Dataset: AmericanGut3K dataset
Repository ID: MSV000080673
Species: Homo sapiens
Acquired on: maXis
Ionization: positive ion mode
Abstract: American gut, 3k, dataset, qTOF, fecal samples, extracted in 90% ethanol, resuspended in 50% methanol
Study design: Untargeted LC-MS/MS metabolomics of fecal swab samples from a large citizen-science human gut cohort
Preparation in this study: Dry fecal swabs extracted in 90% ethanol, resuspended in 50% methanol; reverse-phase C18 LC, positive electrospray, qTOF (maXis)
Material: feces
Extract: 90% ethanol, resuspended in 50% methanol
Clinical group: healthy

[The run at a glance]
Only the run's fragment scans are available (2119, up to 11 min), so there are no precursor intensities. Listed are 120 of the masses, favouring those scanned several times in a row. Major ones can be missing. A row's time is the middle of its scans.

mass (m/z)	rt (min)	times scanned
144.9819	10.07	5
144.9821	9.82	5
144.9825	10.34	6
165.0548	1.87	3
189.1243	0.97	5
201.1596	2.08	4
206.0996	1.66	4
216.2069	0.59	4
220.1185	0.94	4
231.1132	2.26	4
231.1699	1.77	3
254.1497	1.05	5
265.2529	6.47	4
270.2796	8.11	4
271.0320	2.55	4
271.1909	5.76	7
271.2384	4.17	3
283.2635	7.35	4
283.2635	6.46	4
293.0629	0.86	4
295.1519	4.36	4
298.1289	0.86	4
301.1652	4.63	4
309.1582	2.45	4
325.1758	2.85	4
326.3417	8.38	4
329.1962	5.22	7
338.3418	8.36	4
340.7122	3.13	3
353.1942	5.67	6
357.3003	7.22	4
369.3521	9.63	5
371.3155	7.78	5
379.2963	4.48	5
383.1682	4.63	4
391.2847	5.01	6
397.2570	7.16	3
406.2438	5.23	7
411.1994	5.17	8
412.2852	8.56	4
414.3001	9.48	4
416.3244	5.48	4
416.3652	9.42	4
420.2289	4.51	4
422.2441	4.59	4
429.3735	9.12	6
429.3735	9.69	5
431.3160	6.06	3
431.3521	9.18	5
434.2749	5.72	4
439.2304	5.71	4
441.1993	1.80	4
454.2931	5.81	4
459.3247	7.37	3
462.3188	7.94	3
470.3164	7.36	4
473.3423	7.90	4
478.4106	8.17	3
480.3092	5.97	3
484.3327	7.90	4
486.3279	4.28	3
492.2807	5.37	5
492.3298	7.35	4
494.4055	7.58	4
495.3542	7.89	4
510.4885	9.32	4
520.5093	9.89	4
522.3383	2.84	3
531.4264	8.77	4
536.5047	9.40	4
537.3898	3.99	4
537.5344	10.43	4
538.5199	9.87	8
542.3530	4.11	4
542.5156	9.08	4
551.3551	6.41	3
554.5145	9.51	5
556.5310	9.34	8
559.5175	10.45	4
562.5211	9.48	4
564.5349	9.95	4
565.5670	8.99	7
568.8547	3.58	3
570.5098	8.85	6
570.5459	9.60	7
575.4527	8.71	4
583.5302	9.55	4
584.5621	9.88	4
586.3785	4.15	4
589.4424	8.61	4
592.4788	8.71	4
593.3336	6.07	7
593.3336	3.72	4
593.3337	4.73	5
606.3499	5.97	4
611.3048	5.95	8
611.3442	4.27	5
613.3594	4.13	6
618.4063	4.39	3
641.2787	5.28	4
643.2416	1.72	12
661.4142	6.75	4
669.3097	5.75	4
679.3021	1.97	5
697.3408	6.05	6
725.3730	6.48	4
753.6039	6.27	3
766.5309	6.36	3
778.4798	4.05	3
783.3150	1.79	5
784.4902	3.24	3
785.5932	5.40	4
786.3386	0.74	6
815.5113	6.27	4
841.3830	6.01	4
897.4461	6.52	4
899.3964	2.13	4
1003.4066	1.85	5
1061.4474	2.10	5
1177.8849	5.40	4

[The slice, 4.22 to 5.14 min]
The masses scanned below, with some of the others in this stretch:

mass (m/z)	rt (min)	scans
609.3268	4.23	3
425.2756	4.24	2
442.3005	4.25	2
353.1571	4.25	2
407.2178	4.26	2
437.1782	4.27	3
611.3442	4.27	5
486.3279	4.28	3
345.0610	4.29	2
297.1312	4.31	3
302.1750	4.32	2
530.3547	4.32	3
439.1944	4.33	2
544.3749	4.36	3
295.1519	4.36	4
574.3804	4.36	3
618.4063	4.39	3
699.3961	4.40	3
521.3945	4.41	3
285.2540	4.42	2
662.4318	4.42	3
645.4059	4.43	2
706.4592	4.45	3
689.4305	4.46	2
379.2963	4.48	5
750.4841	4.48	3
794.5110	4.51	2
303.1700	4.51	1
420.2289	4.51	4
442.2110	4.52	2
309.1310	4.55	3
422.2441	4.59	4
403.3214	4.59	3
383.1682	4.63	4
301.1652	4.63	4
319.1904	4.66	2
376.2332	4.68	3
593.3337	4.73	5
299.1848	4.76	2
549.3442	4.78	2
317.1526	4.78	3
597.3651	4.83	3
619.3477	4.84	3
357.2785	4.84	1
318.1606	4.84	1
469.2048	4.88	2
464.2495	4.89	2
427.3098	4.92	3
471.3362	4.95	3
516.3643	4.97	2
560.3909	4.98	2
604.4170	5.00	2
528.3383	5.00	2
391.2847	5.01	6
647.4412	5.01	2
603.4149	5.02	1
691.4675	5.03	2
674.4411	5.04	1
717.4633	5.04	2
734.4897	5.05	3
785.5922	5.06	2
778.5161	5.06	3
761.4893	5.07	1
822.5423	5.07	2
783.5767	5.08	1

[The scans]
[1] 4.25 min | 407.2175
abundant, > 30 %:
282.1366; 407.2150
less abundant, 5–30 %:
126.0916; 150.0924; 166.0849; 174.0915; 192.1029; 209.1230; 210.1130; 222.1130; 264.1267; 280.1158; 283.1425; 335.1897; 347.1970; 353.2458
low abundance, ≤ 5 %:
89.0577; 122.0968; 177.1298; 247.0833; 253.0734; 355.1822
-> Mass differences fit C2H4O2 to 347.1970. Small ions: 126.0916 C7H12NO+, 122.0968 C8H12N+.

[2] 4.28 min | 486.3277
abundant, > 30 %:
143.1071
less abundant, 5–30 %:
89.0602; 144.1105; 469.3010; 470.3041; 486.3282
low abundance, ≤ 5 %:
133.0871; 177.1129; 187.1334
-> Likely formula C22H44O10 ([M+NH4]+, ion C22H48NO10+).
Fragment ions:
89.0602 = C4H9O2+
143.1071 = C8H15O2+
469.3010 = C22H45O10+
486.3282 = C22H48NO10+ precursor
Possible structures for C22H44O10 [M+NH4]+ (probability):
CCCCCC(=O)OCCOCCOCCOCCOCCOCCOCCOCCO: 0.45
not listed: 0.55

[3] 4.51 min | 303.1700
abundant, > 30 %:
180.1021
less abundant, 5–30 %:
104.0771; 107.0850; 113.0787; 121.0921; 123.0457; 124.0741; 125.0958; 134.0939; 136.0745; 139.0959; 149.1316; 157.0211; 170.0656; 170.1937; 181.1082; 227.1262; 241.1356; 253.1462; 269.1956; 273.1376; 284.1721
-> Tentatively CCC1=C(C)C(=O)NC1=Cc1[nH]c(C)c(CCC(=O)O)c1C or a related isomer (C17H22N2O3, [M+H]+). This scan alone may not settle the call.
Fragment ions:
107.0850 = C8H11+
125.0958 = C8H13O+
180.1021 = C10H14NO2+
Possible structures for C17H22N2O3 [M+H]+ (probability):
CCC1=C(C)C(=O)NC1=Cc1[nH]c(C)c(CCC(=O)O)c1C: 0.18
CCC1=C(CC)C(=Cc2[nH]cc(CCC(=O)O)c2C)NC1=O: 0.04
CCC1=C(C)C(=O)NC1=Cc1cc(C)c(CCCC(=O)O)[nH]1: 0.03
not listed: 0.75

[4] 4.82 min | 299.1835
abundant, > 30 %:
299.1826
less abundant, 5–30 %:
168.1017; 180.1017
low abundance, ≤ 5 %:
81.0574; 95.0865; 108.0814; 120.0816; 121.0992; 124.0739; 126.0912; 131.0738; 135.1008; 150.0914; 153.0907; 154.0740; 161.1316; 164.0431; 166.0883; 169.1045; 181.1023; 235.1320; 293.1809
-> Small ions: 150.0914 C9H12NO+, 126.0912 C7H12NO+, 108.0814 C7H10N+.

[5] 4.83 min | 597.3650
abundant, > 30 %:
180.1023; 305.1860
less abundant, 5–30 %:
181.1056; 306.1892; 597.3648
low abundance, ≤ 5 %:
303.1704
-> [M+H]+ of C33H48N4O6, probably Stercobilinogen, CCC1C(=O)NC(Cc2[nH]c(Cc3[nH]c(CC4NC(=O)C(C)C4CC)c(C)c3CCC(=O)O)c(CCC(=O)O)c2C)C1C. Class: Tetrapyrroles and derivatives.
Fragment ions:
180.1023 = C10H14NO2+
303.1704 = C17H23N2O3+
305.1860 = C17H25N2O3+
597.3648 = C33H49N4O6+ precursor
Possible structures for C33H48N4O6 [M+H]+ (probability):
Stercobilinogen, CCC1C(=O)NC(Cc2[nH]c(Cc3[nH]c(CC4NC(=O)C(C)C4CC)c(C)c3CCC(=O)O)c(CCC(=O)O)c2C)C1C: 0.72
not listed: 0.28

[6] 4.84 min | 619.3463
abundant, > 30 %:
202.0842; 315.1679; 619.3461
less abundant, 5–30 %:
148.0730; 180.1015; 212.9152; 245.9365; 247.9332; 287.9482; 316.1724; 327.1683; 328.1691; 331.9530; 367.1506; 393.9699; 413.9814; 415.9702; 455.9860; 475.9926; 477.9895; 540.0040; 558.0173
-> Elutes with scan 5, and together they fit one molecule, C33H48N4O6, as [M+H]+ there and [M+Na]+ here. [M+Na]+ of C33H48N4O6; best candidate, uncertain: Stercobilinogen, CCC1C(=O)NC(Cc2[nH]c(Cc3[nH]c(CC4NC(=O)C(C)C4CC)c(C)c3CCC(=O)O)c(CCC(=O)O)c2C)C1C.
Fragment ions:
148.0730 = C7H11NNaO+
180.1015 = C10H14NO2+
202.0842 = C10H13NNaO2+
315.1679 = C16H24N2NaO3+
327.1683 = C17H24N2NaO3+
619.3461 = C33H48N4NaO6+ precursor
Possible structures for C33H48N4O6 [M+Na]+ (probability):
Stercobilinogen, CCC1C(=O)NC(Cc2[nH]c(Cc3[nH]c(CC4NC(=O)C(C)C4CC)c(C)c3CCC(=O)O)c(CCC(=O)O)c2C)C1C: 0.69
not listed: 0.31

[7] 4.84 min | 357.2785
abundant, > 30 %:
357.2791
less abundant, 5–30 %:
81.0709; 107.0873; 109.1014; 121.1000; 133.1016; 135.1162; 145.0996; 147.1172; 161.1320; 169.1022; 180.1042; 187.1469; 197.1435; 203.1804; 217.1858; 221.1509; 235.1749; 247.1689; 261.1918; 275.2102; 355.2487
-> The ion is C24H37O2+.

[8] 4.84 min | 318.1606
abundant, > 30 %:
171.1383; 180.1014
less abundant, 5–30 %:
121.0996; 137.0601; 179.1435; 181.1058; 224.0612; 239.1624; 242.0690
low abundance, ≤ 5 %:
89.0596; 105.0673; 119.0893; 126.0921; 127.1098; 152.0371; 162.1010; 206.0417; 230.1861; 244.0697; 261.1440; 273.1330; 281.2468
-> Not annotated.

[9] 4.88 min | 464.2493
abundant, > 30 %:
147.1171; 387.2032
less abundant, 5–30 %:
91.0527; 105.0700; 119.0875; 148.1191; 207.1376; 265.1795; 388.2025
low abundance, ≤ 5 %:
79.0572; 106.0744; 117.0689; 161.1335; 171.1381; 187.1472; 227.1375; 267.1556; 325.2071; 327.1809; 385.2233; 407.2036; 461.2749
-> Ion formula probably C21H38NO10+.
Fragment ions:
105.0700 = C8H9+
147.1171 = C11H15+
161.1335 = C12H17+
207.1376 = C13H19O2+
265.1795 = C16H25O3+
327.1809 = C17H27O6+
385.2233 = C20H33O7+
387.2032 = C19H31O8+

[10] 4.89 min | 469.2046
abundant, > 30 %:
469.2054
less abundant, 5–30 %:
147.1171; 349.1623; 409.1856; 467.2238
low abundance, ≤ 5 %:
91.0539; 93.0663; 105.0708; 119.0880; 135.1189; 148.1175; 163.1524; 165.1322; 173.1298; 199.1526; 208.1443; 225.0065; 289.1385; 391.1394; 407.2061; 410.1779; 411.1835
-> Ion formula probably C21H34NaO10+. This scan alone may not settle the call.
Fragment ions:
91.0539 = C7H7+
105.0708 = C8H9+
147.1171 = C11H15+
349.1623 = C17H26NaO6+
409.1856 = C21H29O8+
469.2054 = C21H34NaO10+ precursor

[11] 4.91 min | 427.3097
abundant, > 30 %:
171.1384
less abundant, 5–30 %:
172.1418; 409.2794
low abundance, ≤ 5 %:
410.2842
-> Ranked ion formulas (unconfirmed): C22H43N4O2S+ 0.21. Small ions: 171.1384 C10H19O2+.

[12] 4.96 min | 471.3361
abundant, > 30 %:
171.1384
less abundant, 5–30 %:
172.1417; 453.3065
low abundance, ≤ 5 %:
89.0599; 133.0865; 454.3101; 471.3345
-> Ranked ion formulas (unconfirmed): C24H47N4O3S+ 0.23. Small ions: 171.1384 C10H19O2+.

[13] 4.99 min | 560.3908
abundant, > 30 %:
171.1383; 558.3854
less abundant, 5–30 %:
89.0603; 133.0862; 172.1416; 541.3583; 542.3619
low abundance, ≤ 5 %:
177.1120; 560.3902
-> Small ions: 171.1383 C10H19O2+, 89.0603 C4H9O2+.

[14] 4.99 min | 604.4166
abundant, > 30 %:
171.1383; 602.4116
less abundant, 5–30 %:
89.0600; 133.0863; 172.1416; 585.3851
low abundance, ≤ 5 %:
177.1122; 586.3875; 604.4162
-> Small ions: 171.1383 C10H19O2+, 89.0600 C4H9O2+.

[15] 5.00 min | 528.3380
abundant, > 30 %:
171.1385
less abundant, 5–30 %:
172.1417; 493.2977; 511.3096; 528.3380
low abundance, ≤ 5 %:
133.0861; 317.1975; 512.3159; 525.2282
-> [M+NH4]+ of C24H46O11; best candidate, uncertain: CCCCCCCC(=O)OCCOCCOCCOCCOCCOCCOCCOCC(=O)O. Class: Carboxylic acids and derivatives.
Fragment ions:
171.1385 = C10H19O2+
528.3380 = C24H50NO11+ precursor
Possible structures for C24H46O11 [M+NH4]+ (probability):
CCCCCCCC(=O)OCCOCCOCCOCCOCCOCCOCCOCC(=O)O: 0.62
CCCCC(CC)C(=O)OCCOCCOCCOCCOCCOCCOCCOCC(=O)O: 0.06
not listed: 0.32

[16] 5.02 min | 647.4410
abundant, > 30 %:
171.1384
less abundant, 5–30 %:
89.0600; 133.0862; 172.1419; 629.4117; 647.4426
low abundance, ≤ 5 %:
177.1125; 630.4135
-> Ranked ion formulas (unconfirmed): C40H59N2O5+ 0.44. Small ions: 171.1384 C10H19O2+, 89.0600 C4H9O2+.

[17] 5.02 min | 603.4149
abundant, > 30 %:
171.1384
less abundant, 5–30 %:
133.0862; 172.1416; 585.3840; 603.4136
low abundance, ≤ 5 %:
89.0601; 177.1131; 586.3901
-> Ranked ion formulas (unconfirmed): C38H55N2O4+ 0.56. Small ions: 171.1384 C10H19O2+.

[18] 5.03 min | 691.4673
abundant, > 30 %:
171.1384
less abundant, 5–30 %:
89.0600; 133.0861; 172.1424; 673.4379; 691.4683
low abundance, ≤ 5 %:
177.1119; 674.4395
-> [M+NH4]+ of C32H64O14, probably CCCCCCCC(=O)OCCOCCOCCOCCOCCOCCOCCOCCOCCOCCOCCOCCO. Class: Fatty Acyls. What was isolated is the M+1 isotope of that ion.

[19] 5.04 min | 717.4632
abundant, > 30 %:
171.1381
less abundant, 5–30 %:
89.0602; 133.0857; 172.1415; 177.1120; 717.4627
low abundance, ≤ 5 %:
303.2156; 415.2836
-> [M+H]+ of C34H68O15, probably CCCCCCCC(=O)OCCOCCOCCOCCOCCOCCOCCOCCOCCOCCOCCOCCOCCO. Class: Fatty Acyls.
Fragment ions:
89.0602 = C4H9O2+ (piece *CCOCCO)
171.1381 = C10H19O2+ (piece *CCOC(=O)CCCCCCC)
177.1120 = C8H17O4+ (piece *CCOCCOCCOCCO)
717.4627 = C34H69O15+ precursor
Possible structures for C34H68O15 [M+H]+ (probability):
CCCCCCCC(=O)OCCOCCOCCOCCOCCOCCOCCOCCOCCOCCOCCOCCOCCO: 0.75
not listed: 0.25

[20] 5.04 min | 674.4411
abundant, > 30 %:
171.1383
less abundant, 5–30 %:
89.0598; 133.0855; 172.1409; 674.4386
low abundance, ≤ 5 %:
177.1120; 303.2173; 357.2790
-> Small ions: 171.1383 C10H19O2+, 89.0598 C4H9O2+.

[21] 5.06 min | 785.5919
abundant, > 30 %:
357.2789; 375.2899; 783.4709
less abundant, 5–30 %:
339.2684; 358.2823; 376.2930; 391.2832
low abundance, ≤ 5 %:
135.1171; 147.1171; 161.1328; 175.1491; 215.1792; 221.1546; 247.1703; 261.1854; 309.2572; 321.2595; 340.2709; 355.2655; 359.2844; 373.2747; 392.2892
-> The ion is C48H81O8+. Class: Steroids and steroid derivatives.
Fragment ions:
339.2684 = C24H35O+
357.2789 = C24H37O2+
375.2899 = C24H39O3+

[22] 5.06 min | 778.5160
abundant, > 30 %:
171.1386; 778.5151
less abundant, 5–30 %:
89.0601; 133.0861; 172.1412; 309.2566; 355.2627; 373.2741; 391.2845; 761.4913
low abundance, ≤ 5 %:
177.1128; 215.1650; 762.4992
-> [M+NH4]+ of C36H72O16, probably CCCCCCCC(=O)OCCOCCOCCOCCOCCOCCOCCOCCOCCOCCOCCOCCOCCOCCO. Class: Fatty Acyls.
Fragment ions:
89.0601 = C4H9O2+ (piece *CCOCCO)
171.1386 = C10H19O2+ (piece *CCOC(=O)CCCCCCC)
355.2627 = C24H35O2+
373.2741 = C24H37O3+
391.2845 = C24H39O4+
761.4913 = C36H73O16+
778.5151 = C36H76NO16+ precursor
Possible structures for C36H72O16 [M+NH4]+ (probability):
CCCCCCCC(=O)OCCOCCOCCOCCOCCOCCOCCOCCOCCOCCOCCOCCOCCOCCO: 0.71
CCCCC(CC)C(=O)OCCOCCOCCOCCOCCOCCOCCOCCOCCOCCOCCOCCOCCOCCO: 0.04
not listed: 0.25

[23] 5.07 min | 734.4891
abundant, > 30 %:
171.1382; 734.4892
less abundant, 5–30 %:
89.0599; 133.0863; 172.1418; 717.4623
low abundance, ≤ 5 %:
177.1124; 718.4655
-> Appears at about the same time as scan 19, and the two masses fit one molecule, C34H68O15, as [M+H]+ there and [M+NH4]+ here. [M+NH4]+ of C34H68O15, probably CCCCCCCC(=O)OCCOCCOCCOCCOCCOCCOCCOCCOCCOCCOCCOCCOCCO. Class: Fatty Acyls.
Fragment ions:
89.0599 = C4H9O2+ (piece *CCOCCO)
171.1382 = C10H19O2+ (piece *CCOC(=O)CCCCCCC)
717.4623 = C34H69O15+
734.4892 = C34H72NO15+ precursor
Possible structures for C34H68O15 [M+NH4]+ (probability):
CCCCCCCC(=O)OCCOCCOCCOCCOCCOCCOCCOCCOCCOCCOCCOCCOCCO: 0.74
CCCCC(CC)C(=O)OCCOCCOCCOCCOCCOCCOCCOCCOCCOCCOCCOCCOCCO: 0.04
not listed: 0.22

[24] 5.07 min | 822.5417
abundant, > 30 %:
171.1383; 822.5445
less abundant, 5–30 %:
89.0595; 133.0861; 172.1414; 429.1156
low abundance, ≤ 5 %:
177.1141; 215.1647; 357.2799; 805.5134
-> [M+NH4]+ of C38H76O17, probably CCCCCCCC(=O)OCCOCCOCCOCCOCCOCCOCCOCCOCCOCCOCCOCCOCCOCCOCCO. Class: Fatty Acyls.
Fragment ions:
89.0595 = C4H9O2+ (piece *CCOCCO)
171.1383 = C10H19O2+ (piece *CCOC(=O)CCCCCCC)
822.5445 = C38H80NO17+ precursor
Possible structures for C38H76O17 [M+NH4]+ (probability):
CCCCCCCC(=O)OCCOCCOCCOCCOCCOCCOCCOCCOCCOCCOCCOCCOCCOCCOCCO: 0.73
CCCCC(CC)C(=O)OCCOCCOCCOCCOCCOCCOCCOCCOCCOCCOCCOCCOCCOCCOCCO: 0.04
not listed: 0.23

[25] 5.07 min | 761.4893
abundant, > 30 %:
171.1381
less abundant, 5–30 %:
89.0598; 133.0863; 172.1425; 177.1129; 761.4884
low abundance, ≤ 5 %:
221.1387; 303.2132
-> Elutes with scan 22, and together they fit one molecule, C36H72O16, as [M+NH4]+ there and [M+H]+ here. [M+H]+ of C36H72O16; best candidate, uncertain: CCCCCCCC(=O)OCCOCCOCCOCCOCCOCCOCCOCCOCCOCCOCCOCCOCCOCCO. Class: Fatty Acyls.
Fragment ions:
89.0598 = C4H9O2+
171.1381 = C10H19O2+
177.1129 = C8H17O4+
761.4884 = C36H73O16+ precursor
Possible structures for C36H72O16 [M+H]+ (probability):
CCCCCCCC(=O)OCCOCCOCCOCCOCCOCCOCCOCCOCCOCCOCCOCCOCCOCCO: 0.70
CCCCC(CC)C(=O)OCCOCCOCCOCCOCCOCCOCCOCCOCCOCCOCCOCCOCCOCCO: 0.06
not listed: 0.24

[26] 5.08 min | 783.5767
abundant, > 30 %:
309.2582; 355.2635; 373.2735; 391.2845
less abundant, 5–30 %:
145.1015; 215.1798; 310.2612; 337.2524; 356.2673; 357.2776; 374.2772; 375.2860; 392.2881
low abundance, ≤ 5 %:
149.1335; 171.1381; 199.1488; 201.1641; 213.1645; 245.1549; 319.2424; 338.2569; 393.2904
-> Tentatively CC(CCC(=O)O)C1CCC2C3C(O)CC4CC(OC(=O)CCC(C)C5CCC6C7C(O)CC8CC(O)CCC8(C)C7CC(O)C56C)CCC4(C)C3CCC12C or a related isomer (C48H78O8, [M+H]+). This scan alone may not settle the call.
Fragment ions:
145.1015 = C11H13+
215.1798 = C16H23+
309.2582 = C23H33+
337.2524 = C24H33O+
355.2635 = C24H35O2+
373.2735 = C24H37O3+
391.2845 = C24H39O4+
Possible structures for C48H78O8 [M+H]+ (probability):
CC(CCC(=O)O)C1CCC2C3C(O)CC4CC(OC(=O)CCC(C)C5CCC6C7C(O)CC8CC(O)CCC8(C)C7CC(O)C56C)CCC4(C)C3CCC12C: 0.27
CC(CCC(=O)OC1CCC2(C)C(C1)CC(O)C1C2CC(O)C2(C)C(C(C)CCC(=O)O)CCC12)C1CCC2C3CCC4CC(O)CCC4(C)C3CC(O)C12C: 0.07
CC(CCC(=O)OC1CCC2(C)C(C1)CC(O)C1C2CC(O)C2(C)C(C(C)CCC(=O)O)CCC12)C1CCC2C3C(O)CC4CC(O)CCC4(C)C3CCC12C: 0.05
not listed: 0.61

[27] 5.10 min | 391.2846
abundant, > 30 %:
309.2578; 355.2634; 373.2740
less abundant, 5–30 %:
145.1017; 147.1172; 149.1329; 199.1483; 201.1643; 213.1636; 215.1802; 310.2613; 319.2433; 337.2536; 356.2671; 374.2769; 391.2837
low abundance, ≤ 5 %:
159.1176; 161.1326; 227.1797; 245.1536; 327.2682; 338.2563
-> 12-Ketolithocholic acid, C24H38O4, [M+H]+, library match (level 2). SMILES CC(CCC(=O)O)C1CCC2C3CCC4CC(O)CCC4(C)C3CC(=O)C12C. Compound class: Steroids and steroid derivatives.
Fragment ions:
145.1017 = C11H13+
149.1329 = C11H17+
161.1326 = C12H17+
199.1483 = C15H19+
201.1643 = C15H21+
213.1636 = C16H21+
215.1802 = C16H23+
227.1797 = C17H23+
245.1536 = C16H21O2+
309.2578 = C23H33+
319.2433 = C24H31+
327.2682 = C23H35O+
337.2536 = C24H33O+
355.2634 = C24H35O2+
373.2740 = C24H37O3+
391.2837 = C24H39O4+ precursor

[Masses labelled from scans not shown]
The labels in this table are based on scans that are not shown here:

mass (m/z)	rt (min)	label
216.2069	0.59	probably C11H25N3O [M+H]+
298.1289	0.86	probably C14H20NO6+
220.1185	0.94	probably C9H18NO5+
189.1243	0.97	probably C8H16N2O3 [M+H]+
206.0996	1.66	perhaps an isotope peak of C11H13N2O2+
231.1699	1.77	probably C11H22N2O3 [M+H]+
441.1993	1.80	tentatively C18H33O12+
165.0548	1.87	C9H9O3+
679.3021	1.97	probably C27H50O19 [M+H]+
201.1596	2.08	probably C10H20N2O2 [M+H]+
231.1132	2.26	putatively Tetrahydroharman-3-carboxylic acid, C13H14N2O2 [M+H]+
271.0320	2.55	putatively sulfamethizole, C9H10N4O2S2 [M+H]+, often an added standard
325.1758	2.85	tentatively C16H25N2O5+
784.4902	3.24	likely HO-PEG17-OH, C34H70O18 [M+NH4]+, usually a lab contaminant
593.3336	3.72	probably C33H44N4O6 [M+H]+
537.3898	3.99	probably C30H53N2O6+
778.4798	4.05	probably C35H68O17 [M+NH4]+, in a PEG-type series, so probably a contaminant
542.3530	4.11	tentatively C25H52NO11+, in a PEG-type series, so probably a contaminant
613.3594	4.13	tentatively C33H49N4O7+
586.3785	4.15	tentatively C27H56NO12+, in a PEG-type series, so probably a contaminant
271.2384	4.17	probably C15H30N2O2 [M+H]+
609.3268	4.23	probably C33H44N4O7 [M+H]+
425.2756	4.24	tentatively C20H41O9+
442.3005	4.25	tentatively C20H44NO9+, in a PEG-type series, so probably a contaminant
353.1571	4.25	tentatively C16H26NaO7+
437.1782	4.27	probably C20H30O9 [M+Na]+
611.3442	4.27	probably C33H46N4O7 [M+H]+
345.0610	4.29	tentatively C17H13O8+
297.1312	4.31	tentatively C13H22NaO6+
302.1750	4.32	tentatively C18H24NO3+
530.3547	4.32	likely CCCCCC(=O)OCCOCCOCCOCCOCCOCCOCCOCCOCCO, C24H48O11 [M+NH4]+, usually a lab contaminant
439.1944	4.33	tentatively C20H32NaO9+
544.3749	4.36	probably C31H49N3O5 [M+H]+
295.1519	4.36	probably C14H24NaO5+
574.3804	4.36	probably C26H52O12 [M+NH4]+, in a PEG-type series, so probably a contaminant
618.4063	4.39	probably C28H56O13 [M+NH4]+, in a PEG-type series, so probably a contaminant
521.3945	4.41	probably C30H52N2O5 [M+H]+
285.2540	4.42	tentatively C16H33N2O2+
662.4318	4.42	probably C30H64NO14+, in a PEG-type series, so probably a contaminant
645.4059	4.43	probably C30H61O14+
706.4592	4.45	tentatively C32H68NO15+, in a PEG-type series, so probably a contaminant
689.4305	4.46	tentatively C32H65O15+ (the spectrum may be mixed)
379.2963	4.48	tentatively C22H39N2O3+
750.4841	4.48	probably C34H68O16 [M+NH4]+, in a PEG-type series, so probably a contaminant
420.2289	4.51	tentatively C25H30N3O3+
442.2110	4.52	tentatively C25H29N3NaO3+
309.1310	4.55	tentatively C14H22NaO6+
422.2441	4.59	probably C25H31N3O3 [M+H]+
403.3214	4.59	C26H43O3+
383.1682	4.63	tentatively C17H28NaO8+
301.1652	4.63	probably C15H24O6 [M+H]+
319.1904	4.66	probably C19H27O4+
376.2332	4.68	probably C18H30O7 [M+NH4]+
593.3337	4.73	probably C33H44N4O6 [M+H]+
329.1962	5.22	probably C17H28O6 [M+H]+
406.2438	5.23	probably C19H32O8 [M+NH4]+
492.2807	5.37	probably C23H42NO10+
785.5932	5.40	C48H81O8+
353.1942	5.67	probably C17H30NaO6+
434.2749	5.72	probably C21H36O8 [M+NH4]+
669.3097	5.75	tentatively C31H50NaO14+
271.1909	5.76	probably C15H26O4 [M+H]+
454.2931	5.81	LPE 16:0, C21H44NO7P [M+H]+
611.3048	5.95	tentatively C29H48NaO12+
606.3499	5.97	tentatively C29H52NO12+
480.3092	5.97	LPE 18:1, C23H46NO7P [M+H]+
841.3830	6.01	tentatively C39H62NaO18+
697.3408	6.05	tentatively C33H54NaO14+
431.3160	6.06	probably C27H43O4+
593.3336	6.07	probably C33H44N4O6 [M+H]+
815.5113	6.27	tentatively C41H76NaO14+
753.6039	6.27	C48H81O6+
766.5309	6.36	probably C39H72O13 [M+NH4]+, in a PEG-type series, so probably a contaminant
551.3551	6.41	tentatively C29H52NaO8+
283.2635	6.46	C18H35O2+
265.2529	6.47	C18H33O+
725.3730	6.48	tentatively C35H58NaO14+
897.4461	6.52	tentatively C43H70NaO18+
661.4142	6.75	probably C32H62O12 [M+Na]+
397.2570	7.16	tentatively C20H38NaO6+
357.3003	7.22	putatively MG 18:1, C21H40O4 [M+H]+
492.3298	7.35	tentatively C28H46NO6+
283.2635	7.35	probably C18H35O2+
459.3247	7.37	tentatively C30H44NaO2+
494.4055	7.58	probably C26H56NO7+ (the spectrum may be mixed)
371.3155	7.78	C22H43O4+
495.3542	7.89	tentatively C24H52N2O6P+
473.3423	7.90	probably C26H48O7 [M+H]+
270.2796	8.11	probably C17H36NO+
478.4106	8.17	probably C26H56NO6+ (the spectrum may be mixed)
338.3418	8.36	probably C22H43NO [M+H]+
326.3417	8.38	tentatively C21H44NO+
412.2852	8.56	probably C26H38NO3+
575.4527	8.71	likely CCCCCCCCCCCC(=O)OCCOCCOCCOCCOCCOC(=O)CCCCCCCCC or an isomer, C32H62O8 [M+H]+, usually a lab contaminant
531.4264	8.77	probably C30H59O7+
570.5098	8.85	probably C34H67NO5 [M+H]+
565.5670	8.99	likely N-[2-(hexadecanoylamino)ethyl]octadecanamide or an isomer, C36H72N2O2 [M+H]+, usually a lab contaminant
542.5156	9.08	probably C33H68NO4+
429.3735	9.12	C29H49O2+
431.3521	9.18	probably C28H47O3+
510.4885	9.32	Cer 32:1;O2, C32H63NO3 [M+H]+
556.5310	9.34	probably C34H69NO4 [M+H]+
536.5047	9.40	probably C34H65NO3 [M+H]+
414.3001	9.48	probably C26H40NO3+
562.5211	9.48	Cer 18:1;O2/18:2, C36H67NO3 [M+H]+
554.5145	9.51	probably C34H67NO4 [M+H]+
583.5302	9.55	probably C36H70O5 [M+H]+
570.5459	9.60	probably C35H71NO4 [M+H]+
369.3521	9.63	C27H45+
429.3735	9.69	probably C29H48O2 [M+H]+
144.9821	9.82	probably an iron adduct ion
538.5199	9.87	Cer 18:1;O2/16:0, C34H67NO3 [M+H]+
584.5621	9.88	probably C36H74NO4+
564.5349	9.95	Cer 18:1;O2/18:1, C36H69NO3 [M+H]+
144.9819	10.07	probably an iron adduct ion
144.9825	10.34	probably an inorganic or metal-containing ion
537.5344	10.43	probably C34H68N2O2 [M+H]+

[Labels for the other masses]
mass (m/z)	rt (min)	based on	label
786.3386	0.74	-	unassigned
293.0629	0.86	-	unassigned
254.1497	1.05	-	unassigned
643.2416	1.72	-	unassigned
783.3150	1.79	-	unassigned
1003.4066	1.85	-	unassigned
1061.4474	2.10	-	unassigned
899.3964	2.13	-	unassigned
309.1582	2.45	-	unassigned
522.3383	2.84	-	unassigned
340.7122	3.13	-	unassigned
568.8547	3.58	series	probably a PEG-type polymer or detergent, in a series with steps of C2H4O
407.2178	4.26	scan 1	unassigned
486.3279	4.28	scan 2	probably C22H44O10 [M+NH4]+, in a PEG-type series, so probably a contaminant
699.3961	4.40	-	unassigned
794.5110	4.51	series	probably a PEG-type polymer or detergent, in a series with steps of C2H4O
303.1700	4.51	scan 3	tentatively CCC1=C(C)C(=O)NC1=Cc1[nH]c(C)c(CCC(=O)O)c1C or an isomer, C17H22N2O3 [M+H]+
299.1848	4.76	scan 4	unassigned
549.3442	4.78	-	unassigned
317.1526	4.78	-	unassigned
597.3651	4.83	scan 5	likely Stercobilinogen, C33H48N4O6 [M+H]+
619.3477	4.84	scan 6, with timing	probably [M+Na]+ of the molecule that gives 597.3651 (likely Stercobilinogen)
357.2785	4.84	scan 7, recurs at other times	probably C24H37O2+ (perhaps background, or a peak's tail)
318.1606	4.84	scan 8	unassigned
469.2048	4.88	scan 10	tentatively C21H34NaO10+
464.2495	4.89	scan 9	tentatively C21H38NO10+
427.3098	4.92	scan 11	unassigned
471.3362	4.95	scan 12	unassigned
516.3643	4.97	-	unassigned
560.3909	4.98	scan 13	unassigned
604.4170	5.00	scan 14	unassigned
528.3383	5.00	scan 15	tentatively CCCCCCCC(=O)OCCOCCOCCOCCOCCOCCOCCOCC(=O)O, C24H46O11 [M+NH4]+, usually a lab contaminant
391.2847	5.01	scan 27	putatively 12-Ketolithocholic acid, C24H38O4 [M+H]+
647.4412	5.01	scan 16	unassigned
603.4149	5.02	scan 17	unassigned
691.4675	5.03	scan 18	perhaps an isotope peak of C32H68NO14+
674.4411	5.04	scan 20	unassigned
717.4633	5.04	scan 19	likely CCCCCCCC(=O)OCCOCCOCCOCCOCCOCCOCCOCCOCCOCCOCCOCCOCCO, C34H68O15 [M+H]+, usually a lab contaminant
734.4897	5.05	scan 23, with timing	probably [M+NH4]+ of the molecule that gives 717.4633 (C34H68O15), usually a lab contaminant
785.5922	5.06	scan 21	C48H81O8+
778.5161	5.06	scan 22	likely CCCCCCCC(=O)OCCOCCOCCOCCOCCOCCOCCOCCOCCOCCOCCOCCOCCOCCO, C36H72O16 [M+NH4]+, usually a lab contaminant
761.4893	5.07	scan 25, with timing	probably [M+H]+ of the molecule that gives 778.5161 (C36H72O16), usually a lab contaminant
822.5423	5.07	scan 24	likely CCCCCCCC(=O)OCCOCCOCCOCCOCCOCCOCCOCCOCCOCCOCCOCCOCCOCCOCCO, C38H76O17 [M+NH4]+, usually a lab contaminant
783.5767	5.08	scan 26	tentatively CC(CCC(=O)O)C1CCC2C3C(O)CC4CC(OC(=O)CCC(C)C5CCC6C7C(O)CC8CC(O)CCC8(C)C7CC(O)C56C)CCC4(C)C3CCC12C or an isomer, C48H78O8 [M+H]+
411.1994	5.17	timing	probably [M+Na]+ of the molecule that gives 406.2438 (C19H32O8)
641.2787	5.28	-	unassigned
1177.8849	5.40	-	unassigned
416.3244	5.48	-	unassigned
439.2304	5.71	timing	probably [M+Na]+ of the molecule that gives 434.2749 (C21H36O8)
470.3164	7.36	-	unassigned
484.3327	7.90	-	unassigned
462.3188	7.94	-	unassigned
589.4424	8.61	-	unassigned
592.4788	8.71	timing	probably [M+NH4]+ of the molecule that gives 575.4527 (C32H62O8), usually a lab contaminant
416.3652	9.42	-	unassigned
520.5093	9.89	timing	probably [M+H-H2O]+ of the molecule that gives 538.5199 (Cer 18:1;O2/16:0)
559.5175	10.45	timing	probably [M+Na]+ of the molecule that gives 537.5344 (C34H68N2O2)

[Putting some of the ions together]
- At 4.83 min, 2 masses probably come from one molecule, likely Stercobilinogen (C33H48N4O6): 597.3651 [M+H]+ and 619.3477 [M+Na]+.
- At 5.04 min, 2 masses probably come from one molecule, likely CCCCCCCC(=O)OCCOCCOCCOCCOCCOCCOCCOCCOCCOCCOCCOCCOCCO (C34H68O15), usually a lab contaminant: 717.4633 [M+H]+ and 734.4897 [M+NH4]+.
- At 5.06 min, 2 masses probably come from one molecule, likely CCCCCCCC(=O)OCCOCCOCCOCCOCCOCCOCCOCCOCCOCCOCCOCCOCCOCCO (C36H72O16), usually a lab contaminant: 778.5161 [M+NH4]+ and 761.4893 [M+H]+.
- At 5.23 min, 2 masses probably come from one molecule, C19H32O8: 406.2438 [M+NH4]+ and 411.1994 [M+Na]+.
- At 5.72 min, 2 masses probably come from one molecule, C21H36O8: 434.2749 [M+NH4]+ and 439.2304 [M+Na]+.
- At 8.71 min, 2 masses probably come from one molecule, likely CCCCCCCCCCCC(=O)OCCOCCOCCOCCOCCOC(=O)CCCCCCCCC or an isomer (C32H62O8), usually a lab contaminant: 575.4527 [M+H]+ and 592.4788 [M+NH4]+.
- At 9.87 min, 2 masses probably come from one molecule, Cer 18:1;O2/16:0 (C34H67NO3): 538.5199 [M+H]+ and 520.5093 [M+H-H2O]+.
- At 10.43 min, 2 masses probably come from one molecule, C34H68N2O2: 537.5344 [M+H]+ and 559.5175 [M+Na]+.